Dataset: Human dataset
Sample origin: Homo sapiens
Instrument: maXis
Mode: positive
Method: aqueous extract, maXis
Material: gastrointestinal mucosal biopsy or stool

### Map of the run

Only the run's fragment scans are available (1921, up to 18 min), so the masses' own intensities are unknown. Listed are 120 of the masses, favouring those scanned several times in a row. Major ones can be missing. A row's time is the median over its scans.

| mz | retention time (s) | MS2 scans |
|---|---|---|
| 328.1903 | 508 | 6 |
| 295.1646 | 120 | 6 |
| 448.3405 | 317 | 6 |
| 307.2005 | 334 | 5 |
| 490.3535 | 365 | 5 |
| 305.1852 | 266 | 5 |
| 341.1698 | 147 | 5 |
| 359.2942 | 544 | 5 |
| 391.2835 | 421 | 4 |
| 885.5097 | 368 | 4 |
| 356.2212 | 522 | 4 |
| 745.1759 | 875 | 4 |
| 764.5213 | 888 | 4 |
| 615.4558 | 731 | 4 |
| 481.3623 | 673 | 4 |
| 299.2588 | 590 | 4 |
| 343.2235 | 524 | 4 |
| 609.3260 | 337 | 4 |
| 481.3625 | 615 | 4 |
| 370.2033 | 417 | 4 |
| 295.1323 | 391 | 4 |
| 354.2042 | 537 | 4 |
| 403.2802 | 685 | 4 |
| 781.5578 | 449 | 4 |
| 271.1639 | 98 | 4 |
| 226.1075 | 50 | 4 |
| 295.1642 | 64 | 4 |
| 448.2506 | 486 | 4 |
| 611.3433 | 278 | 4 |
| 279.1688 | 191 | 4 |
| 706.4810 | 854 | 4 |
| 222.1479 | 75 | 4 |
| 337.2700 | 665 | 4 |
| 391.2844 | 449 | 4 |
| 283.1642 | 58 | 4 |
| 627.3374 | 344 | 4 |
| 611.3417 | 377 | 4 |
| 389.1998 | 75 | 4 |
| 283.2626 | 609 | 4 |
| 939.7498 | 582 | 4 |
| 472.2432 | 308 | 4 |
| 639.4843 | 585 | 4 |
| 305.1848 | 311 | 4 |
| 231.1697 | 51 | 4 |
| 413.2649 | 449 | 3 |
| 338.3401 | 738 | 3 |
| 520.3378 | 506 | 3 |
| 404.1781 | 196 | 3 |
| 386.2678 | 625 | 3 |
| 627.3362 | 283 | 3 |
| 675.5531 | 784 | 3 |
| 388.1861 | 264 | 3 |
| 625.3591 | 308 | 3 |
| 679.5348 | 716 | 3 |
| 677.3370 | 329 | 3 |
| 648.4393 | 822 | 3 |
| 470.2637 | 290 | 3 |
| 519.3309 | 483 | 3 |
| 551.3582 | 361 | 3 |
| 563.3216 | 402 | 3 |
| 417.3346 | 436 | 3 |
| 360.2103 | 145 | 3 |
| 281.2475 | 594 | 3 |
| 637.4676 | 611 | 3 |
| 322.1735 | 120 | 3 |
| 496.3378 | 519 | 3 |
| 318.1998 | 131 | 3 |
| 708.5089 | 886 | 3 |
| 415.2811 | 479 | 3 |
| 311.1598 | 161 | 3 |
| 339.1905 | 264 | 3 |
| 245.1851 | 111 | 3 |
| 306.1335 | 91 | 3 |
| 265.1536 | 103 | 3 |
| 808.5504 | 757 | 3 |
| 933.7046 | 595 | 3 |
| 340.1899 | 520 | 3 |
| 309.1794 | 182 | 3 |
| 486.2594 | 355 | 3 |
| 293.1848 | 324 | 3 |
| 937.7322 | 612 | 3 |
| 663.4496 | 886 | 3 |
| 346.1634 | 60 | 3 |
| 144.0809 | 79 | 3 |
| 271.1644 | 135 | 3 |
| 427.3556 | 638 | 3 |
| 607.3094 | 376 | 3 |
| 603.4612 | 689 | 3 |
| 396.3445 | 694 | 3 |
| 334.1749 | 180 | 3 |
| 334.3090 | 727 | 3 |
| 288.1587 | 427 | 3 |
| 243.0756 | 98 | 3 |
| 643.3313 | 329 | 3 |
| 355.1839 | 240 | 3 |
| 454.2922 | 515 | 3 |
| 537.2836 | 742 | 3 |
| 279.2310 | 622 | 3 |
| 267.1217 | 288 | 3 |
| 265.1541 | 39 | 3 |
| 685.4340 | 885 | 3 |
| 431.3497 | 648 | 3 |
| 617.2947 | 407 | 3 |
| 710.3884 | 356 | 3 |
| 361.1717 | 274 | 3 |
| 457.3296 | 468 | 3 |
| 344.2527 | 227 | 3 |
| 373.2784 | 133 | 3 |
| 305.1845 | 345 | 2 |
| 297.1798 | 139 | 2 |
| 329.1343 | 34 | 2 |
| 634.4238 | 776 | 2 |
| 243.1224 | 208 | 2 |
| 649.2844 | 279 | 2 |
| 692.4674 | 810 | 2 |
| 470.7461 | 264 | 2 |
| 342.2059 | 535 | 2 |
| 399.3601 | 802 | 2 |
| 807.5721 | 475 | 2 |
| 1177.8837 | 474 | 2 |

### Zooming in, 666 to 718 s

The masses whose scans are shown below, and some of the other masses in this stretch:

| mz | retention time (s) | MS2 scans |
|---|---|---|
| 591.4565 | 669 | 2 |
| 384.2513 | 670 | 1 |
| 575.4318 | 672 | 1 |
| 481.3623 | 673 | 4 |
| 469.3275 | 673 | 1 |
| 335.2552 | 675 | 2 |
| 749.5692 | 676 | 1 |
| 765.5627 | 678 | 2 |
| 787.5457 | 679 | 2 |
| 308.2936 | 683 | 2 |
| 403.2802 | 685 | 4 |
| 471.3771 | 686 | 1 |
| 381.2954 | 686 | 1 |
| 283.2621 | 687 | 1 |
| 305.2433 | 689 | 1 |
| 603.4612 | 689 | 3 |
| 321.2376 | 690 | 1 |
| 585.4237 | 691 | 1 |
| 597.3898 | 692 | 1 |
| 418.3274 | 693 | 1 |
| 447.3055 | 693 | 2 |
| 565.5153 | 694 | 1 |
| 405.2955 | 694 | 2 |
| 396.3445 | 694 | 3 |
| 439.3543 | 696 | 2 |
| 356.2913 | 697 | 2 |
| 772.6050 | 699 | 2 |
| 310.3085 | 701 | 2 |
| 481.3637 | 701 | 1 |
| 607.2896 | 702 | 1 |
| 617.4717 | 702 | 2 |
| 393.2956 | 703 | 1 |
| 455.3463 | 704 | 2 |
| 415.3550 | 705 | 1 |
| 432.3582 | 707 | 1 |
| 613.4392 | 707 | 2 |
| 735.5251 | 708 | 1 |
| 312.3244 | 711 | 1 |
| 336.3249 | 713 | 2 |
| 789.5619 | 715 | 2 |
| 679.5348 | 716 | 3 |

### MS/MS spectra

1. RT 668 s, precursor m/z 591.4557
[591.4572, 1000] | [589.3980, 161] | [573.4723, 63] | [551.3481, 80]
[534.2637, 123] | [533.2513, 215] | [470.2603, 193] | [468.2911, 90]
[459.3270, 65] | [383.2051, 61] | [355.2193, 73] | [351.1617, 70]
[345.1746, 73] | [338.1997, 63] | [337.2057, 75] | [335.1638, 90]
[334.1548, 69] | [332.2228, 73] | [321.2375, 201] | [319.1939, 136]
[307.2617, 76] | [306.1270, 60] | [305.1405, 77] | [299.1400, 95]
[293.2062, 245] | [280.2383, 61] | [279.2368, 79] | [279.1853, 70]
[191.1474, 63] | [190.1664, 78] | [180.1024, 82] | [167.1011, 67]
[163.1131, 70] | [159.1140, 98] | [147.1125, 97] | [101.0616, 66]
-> Fragments with one fitting formula: 147.1125 C6H15N2O2+.

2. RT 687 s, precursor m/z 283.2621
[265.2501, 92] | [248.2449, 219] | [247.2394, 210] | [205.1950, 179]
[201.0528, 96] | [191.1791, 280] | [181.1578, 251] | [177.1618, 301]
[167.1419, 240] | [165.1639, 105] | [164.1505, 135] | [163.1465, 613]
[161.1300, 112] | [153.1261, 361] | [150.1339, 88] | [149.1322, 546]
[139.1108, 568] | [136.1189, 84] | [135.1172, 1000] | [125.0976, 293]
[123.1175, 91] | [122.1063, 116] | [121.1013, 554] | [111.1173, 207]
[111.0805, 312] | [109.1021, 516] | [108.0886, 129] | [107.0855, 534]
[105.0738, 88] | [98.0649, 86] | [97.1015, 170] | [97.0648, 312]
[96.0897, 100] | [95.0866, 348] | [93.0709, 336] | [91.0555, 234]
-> Likely formula C18H34O2 ([M+H]+, ion C18H35O2+).
Annotated peaks: 97.0648 C6H9O+ (loss of C12H26O) | 97.1015 C7H13+ (loss of C11H22O2) | 107.0855 C8H11+ | 109.1021 C8H13+ (loss of C10H22O2) | 111.0805 C7H11O+ (loss of C11H24O) | 111.1173 C8H15+ (loss of C10H20O2) | 121.1013 C9H13+ | 123.1175 C9H15+ (loss of C9H20O2) | 135.1172 C10H15+ | 139.1108 C9H15O+ (loss of C9H20O) | 149.1322 C11H17+ | 165.1639 C12H21+ (loss of C6H14O2) | 181.1578 C12H21O+ (loss of C6H14O) | 205.1950 C15H25+

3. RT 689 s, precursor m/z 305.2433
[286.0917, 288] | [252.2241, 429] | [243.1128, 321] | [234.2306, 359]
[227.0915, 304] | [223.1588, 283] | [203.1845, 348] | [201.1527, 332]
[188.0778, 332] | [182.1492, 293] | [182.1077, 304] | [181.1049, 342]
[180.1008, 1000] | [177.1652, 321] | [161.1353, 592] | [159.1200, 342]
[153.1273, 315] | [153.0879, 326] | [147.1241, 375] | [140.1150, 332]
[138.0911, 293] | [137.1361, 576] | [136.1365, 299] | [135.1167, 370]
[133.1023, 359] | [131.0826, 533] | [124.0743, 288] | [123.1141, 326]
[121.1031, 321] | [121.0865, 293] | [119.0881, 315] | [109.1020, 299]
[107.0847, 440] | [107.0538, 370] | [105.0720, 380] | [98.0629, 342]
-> Elutes with scan 2, and the two masses fit one molecule, C18H34O2, as [M+H]+ there and [M+Na]+ here. That would make the ion C18H34NaO2+.

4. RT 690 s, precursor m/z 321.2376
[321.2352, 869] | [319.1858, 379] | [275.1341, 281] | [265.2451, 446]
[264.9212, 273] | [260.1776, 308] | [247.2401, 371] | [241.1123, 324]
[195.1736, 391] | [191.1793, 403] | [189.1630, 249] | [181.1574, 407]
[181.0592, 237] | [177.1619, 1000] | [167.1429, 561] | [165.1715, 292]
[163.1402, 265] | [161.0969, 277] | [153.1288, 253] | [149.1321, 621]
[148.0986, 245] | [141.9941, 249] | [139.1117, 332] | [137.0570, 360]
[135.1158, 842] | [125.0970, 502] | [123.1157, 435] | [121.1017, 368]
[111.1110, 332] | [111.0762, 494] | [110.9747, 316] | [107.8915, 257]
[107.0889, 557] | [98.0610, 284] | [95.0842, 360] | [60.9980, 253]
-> Fragments with one fitting formula: 121.1017 C9H13+.

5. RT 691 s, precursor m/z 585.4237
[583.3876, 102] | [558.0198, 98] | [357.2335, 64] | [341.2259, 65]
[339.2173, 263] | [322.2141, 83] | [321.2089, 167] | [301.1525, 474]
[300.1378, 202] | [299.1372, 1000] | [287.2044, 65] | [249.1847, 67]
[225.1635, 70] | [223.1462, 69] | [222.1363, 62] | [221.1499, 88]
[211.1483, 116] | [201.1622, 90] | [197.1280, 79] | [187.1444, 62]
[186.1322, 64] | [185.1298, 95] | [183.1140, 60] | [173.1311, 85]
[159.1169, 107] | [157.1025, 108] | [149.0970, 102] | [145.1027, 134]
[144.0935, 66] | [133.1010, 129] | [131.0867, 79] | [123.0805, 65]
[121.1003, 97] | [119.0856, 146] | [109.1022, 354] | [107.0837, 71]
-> Fragments with one fitting formula: 159.1169 C12H15+, 149.0970 C10H13O+, 133.1010 C10H13+, 121.1003 C9H13+, 119.0856 C9H11+.

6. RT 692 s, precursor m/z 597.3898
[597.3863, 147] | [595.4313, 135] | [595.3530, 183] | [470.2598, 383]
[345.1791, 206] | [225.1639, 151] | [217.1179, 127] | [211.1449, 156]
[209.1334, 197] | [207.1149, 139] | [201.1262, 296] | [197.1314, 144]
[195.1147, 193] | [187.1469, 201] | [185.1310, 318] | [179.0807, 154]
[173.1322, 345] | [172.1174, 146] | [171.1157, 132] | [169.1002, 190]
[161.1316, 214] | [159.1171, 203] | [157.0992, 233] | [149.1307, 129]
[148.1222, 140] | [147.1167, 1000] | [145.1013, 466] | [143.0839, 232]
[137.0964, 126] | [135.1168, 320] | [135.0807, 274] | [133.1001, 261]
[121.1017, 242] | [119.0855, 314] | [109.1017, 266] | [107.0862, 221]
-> The ion is C40H53O4+.
Annotated peaks: 107.0862 C8H11+ | 109.1017 C8H13+ | 119.0855 C9H11+ | 121.1017 C9H13+ | 135.0807 C9H11O+ | 135.1168 C10H15+ | 137.0964 C9H13O+ | 145.1013 C11H13+ | 147.1167 C11H15+ | 159.1171 C12H15+ | 161.1316 C12H17+ | 169.1002 C13H13+ | 171.1157 C13H15+ | 173.1322 C13H17+ | 187.1469 C14H19+ | 197.1314 C15H17+ | 201.1262 C14H17O+ | 209.1334 C16H17+ | 225.1639 C17H21+

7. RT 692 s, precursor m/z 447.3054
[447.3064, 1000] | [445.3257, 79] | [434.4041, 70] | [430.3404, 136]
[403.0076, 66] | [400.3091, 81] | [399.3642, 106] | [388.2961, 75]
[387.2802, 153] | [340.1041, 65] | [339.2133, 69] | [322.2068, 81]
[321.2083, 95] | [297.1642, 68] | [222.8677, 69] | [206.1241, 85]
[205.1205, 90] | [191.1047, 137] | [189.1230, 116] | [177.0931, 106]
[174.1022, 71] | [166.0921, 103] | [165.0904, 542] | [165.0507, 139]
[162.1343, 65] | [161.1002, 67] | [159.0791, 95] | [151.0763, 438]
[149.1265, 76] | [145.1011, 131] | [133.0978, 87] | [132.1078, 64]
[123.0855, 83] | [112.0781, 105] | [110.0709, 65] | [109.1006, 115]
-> Fragments with one fitting formula: 174.1022 C10H12N3+, 145.1011 C11H13+, 110.0709 C5H8N3+, 109.1006 C8H13+.

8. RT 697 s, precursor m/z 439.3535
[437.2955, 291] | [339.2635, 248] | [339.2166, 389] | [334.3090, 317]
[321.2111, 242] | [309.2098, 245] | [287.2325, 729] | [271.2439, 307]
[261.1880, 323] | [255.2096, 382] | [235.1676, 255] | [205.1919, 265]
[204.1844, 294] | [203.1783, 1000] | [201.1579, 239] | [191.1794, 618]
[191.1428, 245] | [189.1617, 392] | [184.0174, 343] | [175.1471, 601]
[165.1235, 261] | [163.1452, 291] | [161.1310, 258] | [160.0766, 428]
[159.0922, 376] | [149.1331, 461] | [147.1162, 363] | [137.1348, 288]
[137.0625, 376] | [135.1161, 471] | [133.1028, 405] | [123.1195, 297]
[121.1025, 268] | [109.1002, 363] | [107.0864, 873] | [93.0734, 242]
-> The ion is C30H47O2+. This scan alone may not settle the call. Some main peaks are unassigned, so the spectrum may be mixed.

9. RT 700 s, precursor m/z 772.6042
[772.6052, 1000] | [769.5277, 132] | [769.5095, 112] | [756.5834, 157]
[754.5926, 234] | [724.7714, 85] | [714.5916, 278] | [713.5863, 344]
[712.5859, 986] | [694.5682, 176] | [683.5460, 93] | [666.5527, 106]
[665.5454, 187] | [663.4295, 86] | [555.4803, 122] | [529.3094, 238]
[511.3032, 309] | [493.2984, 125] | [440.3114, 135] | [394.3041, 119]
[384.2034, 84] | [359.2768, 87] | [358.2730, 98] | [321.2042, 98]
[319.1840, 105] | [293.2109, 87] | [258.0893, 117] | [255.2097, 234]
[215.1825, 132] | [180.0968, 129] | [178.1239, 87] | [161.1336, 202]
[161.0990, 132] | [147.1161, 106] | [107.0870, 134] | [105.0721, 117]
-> Losses from the precursor: H2O to 754.5926, C2H4O2 to 712.5859. Fragments with one fitting formula: 147.1161 C11H15+.

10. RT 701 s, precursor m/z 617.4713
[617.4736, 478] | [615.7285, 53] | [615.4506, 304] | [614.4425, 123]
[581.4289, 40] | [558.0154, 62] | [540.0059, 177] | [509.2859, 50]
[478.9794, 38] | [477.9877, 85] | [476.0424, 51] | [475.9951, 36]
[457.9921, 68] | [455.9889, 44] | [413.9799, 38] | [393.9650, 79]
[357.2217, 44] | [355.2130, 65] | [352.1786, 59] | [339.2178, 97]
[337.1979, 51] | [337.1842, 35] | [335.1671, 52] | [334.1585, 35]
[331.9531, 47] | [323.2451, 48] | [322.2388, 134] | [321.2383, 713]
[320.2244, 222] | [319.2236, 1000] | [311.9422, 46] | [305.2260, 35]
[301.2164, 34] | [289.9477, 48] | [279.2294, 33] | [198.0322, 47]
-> Likely formula C36H66O6 ([M+Na]+, ion C36H66NaO6+). This scan alone may not settle the call.
Annotated peaks: 319.2236 C18H32NaO3+ | 321.2383 C18H34NaO3+ | 337.1979 C17H30NaO5+ | 339.2178 C19H31O5+ | 355.2130 C19H31O6+ | 617.4736 C36H66NaO6+ precursor

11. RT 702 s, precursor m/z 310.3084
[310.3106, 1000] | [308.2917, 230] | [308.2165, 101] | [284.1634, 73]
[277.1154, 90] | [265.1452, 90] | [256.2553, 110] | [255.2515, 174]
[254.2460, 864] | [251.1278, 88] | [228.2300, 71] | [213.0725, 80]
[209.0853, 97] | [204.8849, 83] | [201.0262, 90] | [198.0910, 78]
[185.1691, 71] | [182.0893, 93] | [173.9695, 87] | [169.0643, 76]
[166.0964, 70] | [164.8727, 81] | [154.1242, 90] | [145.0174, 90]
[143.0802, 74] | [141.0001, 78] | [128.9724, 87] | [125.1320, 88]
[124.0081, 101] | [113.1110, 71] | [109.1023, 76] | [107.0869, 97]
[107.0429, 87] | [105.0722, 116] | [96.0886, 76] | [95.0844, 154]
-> Losses from the precursor: C4H8 to 254.2460. Fragments with one fitting formula: 125.1320 C9H17+.

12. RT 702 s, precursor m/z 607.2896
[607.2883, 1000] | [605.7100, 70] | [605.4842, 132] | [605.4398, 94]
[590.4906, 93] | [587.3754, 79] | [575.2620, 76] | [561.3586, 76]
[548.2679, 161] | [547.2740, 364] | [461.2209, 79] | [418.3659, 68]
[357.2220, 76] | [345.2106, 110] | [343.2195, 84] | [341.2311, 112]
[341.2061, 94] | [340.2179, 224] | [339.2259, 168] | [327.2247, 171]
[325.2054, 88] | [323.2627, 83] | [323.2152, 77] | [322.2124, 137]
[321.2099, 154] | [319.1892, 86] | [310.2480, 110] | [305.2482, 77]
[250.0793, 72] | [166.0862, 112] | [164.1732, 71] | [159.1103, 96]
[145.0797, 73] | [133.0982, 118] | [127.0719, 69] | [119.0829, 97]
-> Ion formula probably C36H39N4O5+. This scan alone may not settle the call.

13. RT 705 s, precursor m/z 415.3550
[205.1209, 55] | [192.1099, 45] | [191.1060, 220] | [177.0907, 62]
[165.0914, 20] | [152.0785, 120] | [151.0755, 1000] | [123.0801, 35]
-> Likely formula C28H46O2 ([M+H]+, ion C28H47O2+).
Chance of each structure for C28H46O2 [M+H]+: CC(C)=CCCC(C)CCCC(C)CCCC1(C)CCc2cc(O)c(C)c(C)c2O1 (28%) | CC(C)=CCCC(C)CCCC(C)CCCC1(C)CCc2c(C)c(O)cc(C)c2O1 (13%) | something else (59%)
Annotated peaks: 151.0755 C9H11O2+ | 177.0907 C11H13O2+ | 191.1060 C12H15O2+

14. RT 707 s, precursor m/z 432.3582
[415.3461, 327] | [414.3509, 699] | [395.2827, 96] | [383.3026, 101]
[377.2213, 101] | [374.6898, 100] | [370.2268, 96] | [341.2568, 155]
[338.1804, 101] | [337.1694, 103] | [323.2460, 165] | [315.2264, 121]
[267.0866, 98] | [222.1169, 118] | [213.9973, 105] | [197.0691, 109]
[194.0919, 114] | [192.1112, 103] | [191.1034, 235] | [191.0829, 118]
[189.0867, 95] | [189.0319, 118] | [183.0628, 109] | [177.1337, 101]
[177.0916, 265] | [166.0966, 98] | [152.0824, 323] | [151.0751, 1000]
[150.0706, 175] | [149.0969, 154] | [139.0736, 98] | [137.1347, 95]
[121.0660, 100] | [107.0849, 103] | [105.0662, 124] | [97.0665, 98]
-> Fragments with one fitting formula: 166.0966 C8H12N3O+, 149.0969 C10H13O+, 107.0849 C8H11+.

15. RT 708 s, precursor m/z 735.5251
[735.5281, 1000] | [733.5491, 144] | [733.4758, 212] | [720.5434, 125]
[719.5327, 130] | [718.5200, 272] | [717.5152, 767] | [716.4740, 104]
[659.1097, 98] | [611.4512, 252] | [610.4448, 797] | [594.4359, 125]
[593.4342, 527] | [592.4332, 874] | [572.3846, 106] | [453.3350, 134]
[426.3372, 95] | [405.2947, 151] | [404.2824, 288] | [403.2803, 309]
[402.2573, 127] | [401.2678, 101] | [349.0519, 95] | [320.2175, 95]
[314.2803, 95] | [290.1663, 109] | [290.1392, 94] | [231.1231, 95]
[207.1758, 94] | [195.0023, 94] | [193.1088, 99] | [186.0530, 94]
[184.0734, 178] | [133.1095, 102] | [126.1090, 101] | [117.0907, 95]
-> Ion formula probably C41H77NaO7P+. This ion alone may not settle the call.

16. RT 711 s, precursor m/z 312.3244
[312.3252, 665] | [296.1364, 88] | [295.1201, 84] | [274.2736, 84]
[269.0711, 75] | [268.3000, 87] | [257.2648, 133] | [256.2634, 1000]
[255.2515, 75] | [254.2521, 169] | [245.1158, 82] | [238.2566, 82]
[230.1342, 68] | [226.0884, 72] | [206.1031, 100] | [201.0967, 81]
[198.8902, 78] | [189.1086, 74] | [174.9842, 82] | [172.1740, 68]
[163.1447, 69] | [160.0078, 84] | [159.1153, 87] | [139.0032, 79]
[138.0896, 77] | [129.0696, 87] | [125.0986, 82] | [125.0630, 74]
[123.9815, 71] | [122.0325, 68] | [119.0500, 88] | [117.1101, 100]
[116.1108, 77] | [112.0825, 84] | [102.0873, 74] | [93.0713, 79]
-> Ion formula probably C20H42NO+.
Chance of each structure for C20H41NO [M+H]+: N-tert-butylhexadecanamide, CCCCCCCCCCCCCCCC(=O)NC(C)(C)C (7%) | N-butylhexadecanamide, CCCCCCCCCCCCCCCC(=O)NCCCC (7%) | something else (86%)
Annotated peaks: 256.2634 C16H34NO+ (loss of C4H8) | 268.3000 C18H38N+ (loss of C2H4O) | 312.3252 C20H42NO+ precursor

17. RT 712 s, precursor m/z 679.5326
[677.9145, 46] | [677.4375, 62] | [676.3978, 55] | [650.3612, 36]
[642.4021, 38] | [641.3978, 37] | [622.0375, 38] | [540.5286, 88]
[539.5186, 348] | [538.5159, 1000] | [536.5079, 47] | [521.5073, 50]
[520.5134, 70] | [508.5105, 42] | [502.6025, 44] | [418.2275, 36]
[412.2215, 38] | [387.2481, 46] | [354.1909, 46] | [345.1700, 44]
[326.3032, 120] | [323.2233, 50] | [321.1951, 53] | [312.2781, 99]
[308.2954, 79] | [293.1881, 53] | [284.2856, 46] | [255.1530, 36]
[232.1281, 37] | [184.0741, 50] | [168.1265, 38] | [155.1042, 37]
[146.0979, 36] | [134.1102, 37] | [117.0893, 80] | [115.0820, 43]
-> The ion is C36H76N2O7P+. This scan alone may not settle the call.

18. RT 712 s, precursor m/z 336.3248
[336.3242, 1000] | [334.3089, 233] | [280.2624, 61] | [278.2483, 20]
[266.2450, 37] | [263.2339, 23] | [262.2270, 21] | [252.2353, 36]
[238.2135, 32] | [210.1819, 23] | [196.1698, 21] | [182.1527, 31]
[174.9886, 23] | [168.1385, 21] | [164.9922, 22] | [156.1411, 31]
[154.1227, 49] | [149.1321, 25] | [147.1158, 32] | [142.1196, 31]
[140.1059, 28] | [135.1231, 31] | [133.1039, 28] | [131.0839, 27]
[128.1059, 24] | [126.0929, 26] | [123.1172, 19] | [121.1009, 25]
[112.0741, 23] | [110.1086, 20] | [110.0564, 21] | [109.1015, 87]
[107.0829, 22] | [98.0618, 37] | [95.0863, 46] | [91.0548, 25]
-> Ion formula probably C22H42NO+.

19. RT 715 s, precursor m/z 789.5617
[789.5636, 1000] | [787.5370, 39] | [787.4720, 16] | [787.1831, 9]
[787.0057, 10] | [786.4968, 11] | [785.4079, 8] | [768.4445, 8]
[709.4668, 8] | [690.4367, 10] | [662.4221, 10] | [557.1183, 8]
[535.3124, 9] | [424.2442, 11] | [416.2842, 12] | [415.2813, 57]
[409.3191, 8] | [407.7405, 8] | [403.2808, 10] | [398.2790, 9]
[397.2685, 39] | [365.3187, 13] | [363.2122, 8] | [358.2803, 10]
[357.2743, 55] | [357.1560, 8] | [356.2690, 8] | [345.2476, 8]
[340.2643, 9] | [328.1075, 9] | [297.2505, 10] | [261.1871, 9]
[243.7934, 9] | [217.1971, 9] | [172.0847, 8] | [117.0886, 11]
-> The ion is C48H78NaO7+. This ion alone may not settle the call.

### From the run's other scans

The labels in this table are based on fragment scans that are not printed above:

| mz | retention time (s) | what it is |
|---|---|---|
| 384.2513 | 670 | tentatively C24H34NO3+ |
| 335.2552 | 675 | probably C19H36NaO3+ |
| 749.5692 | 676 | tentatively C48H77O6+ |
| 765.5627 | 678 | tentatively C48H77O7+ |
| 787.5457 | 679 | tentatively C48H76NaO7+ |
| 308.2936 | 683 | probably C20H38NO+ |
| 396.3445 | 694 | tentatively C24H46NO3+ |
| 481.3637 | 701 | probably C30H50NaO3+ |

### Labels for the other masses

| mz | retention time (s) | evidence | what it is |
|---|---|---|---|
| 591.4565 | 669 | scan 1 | unknown |
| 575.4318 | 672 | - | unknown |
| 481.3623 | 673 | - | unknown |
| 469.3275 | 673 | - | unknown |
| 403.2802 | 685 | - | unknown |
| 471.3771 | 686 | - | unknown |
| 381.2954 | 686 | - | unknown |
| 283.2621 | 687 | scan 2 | probably C18H34O2 [M+H]+ |
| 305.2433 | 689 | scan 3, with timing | probably [M+Na]+ of the molecule that gives 283.2621 (C18H34O2) |
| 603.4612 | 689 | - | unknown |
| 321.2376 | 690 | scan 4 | unknown |
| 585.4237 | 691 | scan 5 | unknown |
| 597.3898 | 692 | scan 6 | C40H53O4+ |
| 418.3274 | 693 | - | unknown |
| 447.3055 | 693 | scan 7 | unknown |
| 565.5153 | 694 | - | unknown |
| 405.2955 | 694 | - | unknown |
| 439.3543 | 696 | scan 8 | probably C30H47O2+ (the spectrum may be mixed) |
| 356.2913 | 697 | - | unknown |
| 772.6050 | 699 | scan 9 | unknown |
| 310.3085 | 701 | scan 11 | unknown |
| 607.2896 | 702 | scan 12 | tentatively C36H39N4O5+ |
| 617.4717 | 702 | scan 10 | probably C36H66O6 [M+Na]+ |
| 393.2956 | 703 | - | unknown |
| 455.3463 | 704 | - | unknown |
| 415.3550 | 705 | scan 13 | probably C28H46O2 [M+H]+ |
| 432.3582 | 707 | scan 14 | unknown |
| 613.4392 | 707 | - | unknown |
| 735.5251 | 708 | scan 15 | tentatively C41H77NaO7P+ |
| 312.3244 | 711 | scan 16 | tentatively C20H42NO+ |
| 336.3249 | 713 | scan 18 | tentatively C22H42NO+ |
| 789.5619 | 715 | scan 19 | probably C48H78NaO7+ |
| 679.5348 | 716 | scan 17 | probably C36H76N2O7P+ |

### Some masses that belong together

- At 687 s, 2 masses probably come from one molecule, C18H34O2: 283.2621 [M+H]+ and 305.2433 [M+Na]+.